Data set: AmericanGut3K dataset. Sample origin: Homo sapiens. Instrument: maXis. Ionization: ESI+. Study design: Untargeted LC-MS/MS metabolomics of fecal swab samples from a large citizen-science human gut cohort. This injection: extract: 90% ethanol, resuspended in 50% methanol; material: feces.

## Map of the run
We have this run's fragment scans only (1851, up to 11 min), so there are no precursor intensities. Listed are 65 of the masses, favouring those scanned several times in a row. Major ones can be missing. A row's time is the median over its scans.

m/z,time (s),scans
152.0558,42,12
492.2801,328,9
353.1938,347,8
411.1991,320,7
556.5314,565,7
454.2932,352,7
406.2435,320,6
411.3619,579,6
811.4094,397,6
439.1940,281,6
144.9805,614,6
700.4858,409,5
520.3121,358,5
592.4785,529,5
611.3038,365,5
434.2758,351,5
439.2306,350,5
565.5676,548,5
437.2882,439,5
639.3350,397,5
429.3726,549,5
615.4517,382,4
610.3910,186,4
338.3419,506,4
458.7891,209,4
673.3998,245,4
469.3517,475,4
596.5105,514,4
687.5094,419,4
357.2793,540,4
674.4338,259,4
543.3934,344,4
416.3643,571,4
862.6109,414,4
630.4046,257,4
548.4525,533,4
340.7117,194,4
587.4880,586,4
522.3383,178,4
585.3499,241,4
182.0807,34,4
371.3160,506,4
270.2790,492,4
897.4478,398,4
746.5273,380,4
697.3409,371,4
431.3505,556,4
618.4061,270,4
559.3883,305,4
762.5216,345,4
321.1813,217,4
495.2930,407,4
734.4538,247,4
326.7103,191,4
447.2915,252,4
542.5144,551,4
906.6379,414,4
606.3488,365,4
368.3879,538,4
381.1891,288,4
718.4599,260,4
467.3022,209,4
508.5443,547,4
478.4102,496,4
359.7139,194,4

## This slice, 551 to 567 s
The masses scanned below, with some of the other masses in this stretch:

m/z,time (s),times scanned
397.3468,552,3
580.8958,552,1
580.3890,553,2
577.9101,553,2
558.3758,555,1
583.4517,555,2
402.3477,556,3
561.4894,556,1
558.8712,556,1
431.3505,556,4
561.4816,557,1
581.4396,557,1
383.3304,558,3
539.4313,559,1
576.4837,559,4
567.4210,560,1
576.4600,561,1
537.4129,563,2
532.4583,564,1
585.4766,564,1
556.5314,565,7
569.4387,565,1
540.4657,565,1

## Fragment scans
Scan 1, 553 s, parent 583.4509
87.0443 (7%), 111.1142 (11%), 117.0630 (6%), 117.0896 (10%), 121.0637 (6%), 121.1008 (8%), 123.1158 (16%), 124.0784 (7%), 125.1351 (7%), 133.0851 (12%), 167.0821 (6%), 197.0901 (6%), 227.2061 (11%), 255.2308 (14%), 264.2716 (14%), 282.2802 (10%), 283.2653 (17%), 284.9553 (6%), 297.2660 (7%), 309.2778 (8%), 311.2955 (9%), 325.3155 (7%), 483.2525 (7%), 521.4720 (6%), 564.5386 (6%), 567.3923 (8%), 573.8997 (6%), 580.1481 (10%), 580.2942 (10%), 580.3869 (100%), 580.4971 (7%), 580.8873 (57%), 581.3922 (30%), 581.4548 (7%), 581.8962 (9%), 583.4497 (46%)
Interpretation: Fragments with one fitting formula: 123.1158 C9H15+, 121.1008 C9H13+, 87.0443 C4H7O2+.

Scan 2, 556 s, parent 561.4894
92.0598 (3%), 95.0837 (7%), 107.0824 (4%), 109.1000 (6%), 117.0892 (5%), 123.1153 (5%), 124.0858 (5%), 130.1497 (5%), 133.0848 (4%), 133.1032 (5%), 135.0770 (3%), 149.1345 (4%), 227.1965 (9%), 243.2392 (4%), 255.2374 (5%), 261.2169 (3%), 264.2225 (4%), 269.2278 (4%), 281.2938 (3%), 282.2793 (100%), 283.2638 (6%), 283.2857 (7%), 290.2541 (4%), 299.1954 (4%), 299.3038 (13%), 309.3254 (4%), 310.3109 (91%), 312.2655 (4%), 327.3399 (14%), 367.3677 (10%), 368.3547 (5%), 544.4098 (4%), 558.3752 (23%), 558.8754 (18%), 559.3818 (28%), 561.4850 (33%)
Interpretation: Best ion formula, uncertain: C36H65O4+. The call may need more than this one scan. Much of the strong signal is not assigned to this ion.

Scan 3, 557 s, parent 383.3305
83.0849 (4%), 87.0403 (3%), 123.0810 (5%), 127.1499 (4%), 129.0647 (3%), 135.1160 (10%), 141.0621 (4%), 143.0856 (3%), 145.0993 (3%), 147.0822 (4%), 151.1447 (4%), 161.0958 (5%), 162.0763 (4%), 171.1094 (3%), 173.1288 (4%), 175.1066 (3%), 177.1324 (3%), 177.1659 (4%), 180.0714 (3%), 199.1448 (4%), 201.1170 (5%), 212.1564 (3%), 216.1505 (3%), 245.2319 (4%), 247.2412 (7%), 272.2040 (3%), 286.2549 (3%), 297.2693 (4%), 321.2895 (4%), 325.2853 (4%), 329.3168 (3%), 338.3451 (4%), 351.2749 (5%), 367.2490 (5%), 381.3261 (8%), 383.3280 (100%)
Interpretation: Best ion formula, uncertain: C27H43O+.

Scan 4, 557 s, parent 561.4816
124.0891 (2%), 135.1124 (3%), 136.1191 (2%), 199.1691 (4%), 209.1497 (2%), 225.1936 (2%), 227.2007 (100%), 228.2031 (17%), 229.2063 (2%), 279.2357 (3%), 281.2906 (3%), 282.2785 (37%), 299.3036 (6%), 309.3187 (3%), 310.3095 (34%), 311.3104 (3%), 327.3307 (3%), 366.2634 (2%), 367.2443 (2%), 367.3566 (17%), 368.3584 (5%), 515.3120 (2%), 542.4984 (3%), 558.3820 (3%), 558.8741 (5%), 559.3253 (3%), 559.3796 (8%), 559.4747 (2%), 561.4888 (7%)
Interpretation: Best ion formula, uncertain: C34H66NaO4+. This ion alone may not settle the call. (p = 0.64).
Peak formulas, by exact mass:
m/z 227.2007 C14H27O2+
m/z 367.3566 C24H47O2+
m/z 561.4888 precursor

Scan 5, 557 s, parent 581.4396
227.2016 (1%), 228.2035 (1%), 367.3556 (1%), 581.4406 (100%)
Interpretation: Best ion formula, uncertain: C32H62NaO7+. This ion alone may not settle the call.

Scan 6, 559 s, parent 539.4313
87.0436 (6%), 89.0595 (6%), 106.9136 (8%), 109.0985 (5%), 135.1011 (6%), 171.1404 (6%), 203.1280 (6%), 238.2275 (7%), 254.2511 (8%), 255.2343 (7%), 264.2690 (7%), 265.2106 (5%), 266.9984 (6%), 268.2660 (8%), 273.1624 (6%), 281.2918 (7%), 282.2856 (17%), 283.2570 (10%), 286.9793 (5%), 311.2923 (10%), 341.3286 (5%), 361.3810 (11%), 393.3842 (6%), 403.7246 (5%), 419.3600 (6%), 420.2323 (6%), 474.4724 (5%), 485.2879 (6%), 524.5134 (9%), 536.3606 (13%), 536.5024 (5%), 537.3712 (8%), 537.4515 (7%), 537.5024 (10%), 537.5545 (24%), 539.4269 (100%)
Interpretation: Fragments with one fitting formula: 135.1011 C6H15O3+, 89.0595 C4H9O2+, 87.0436 C4H7O2+. Often a marker: 89.0595 (polyethylene glycol unit); isomers are possible.

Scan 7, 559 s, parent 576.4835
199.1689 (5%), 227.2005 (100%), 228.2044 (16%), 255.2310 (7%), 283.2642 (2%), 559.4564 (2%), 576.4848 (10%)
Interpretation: [M+NH4]+ of C32H62O7; a weak lead is CCCCCCCCCCCC(=O)OCCOCCOCCOCCOC(=O)CCCCCCCCCCC or something close to it. (p = 0.66). Likely class: Glycerolipids.
Peak formulas, by exact mass:
m/z 199.1689 C12H23O2+
m/z 227.2005 C14H27O2+
m/z 255.2310 C16H31O2+
m/z 576.4848 precursor

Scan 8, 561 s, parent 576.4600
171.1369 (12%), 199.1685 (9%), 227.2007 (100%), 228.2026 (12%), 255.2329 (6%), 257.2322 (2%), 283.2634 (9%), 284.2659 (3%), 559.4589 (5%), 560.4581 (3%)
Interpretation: Formula candidates: C35H62NO5+ 0.38.

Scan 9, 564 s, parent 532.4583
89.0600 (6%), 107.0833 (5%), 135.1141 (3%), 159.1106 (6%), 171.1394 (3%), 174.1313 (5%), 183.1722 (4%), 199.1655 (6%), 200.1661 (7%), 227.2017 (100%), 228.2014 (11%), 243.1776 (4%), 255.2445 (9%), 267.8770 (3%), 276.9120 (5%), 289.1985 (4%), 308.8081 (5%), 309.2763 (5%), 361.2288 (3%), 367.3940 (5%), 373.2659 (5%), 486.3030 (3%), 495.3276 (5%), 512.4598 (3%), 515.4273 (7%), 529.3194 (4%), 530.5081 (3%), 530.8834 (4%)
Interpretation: Best ion formula, uncertain: C30H62NO6+. A better scan would help confirm this.

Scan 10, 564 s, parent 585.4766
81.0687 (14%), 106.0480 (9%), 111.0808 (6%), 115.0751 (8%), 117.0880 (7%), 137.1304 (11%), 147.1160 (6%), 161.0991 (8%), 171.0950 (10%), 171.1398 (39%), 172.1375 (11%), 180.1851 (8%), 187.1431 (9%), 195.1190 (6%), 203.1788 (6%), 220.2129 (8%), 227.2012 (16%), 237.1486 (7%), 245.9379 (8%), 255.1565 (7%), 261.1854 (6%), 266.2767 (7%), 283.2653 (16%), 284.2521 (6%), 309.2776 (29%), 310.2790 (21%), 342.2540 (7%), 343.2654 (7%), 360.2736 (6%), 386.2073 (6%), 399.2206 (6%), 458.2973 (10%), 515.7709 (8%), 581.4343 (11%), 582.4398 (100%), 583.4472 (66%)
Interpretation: Fragments with one fitting formula: 147.1160 C11H15+, 111.0808 C7H11O+.

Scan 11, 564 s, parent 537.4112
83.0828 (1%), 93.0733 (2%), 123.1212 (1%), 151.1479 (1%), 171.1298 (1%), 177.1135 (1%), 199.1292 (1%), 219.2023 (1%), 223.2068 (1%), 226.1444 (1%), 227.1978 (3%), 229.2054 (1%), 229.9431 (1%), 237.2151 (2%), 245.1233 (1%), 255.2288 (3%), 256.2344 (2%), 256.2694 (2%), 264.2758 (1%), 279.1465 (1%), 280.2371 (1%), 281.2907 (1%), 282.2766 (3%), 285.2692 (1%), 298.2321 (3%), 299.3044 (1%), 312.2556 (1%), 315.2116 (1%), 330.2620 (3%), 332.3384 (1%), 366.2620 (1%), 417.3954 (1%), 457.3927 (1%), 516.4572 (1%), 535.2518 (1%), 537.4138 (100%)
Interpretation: Best ion formula, uncertain: C30H58NaO6+. This ion alone may not settle the call.

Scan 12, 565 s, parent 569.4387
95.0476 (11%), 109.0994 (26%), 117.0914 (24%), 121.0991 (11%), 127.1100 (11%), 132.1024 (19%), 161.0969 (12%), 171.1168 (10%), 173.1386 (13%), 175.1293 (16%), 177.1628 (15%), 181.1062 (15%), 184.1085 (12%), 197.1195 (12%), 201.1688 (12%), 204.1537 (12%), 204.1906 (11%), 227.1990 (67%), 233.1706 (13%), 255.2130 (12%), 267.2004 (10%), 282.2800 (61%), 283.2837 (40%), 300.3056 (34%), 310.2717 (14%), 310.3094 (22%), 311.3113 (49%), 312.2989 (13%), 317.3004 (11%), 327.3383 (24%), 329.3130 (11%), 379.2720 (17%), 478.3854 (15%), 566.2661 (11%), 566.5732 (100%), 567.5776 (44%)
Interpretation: Fragments with one fitting formula: 173.1386 C7H17N4O+, 171.1168 C13H15+, 132.1024 C6H14NO2+, 117.0914 C6H13O2+.

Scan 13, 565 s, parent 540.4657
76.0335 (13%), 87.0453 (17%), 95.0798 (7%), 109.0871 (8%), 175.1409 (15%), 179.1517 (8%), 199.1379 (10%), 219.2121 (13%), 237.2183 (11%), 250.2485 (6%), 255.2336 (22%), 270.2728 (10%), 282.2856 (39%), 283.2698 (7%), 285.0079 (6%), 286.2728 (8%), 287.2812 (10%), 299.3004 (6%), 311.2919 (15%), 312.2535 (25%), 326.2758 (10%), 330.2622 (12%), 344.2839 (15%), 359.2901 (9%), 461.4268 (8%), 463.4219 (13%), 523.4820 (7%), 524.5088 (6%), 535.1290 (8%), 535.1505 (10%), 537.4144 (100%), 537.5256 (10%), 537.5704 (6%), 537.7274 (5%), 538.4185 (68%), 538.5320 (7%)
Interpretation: Best ion formula, uncertain: C32H62NO5+. A better scan would help confirm this. Much of the strong signal is not assigned to this ion.

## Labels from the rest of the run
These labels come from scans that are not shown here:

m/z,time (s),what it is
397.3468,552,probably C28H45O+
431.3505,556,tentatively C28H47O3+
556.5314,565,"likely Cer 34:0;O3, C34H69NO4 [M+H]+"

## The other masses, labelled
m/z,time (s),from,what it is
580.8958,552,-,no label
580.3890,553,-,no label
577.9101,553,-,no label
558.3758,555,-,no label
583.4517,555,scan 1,no label
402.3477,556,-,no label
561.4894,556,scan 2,tentatively C36H65O4+ (the spectrum may be mixed)
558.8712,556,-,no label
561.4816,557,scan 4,tentatively C34H66NaO4+
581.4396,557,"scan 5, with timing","probably [M+Na]+ of the molecule that gives 576.4837 (C32H62O7), usually a lab contaminant"
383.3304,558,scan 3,tentatively C27H43O+
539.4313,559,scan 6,no label
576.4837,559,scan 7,"tentatively CCCCCCCCCCCC(=O)OCCOCCOCCOCCOC(=O)CCCCCCCCCCC or an isomer, C32H62O7 [M+NH4]+, usually a lab contaminant"
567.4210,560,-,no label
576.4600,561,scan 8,no label
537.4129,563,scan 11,tentatively C30H58NaO6+
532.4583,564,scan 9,tentatively C30H62NO6+
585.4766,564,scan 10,no label
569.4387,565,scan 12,no label
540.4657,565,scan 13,tentatively C32H62NO5+ (the spectrum may be mixed)

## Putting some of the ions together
- At 559 s, 2 masses probably come from one molecule, tentatively CCCCCCCCCCCC(=O)OCCOCCOCCOCCOC(=O)CCCCCCCCCCC or an isomer (C32H62O7), usually a lab contaminant: 576.4837 [M+NH4]+ and 581.4396 [M+Na]+.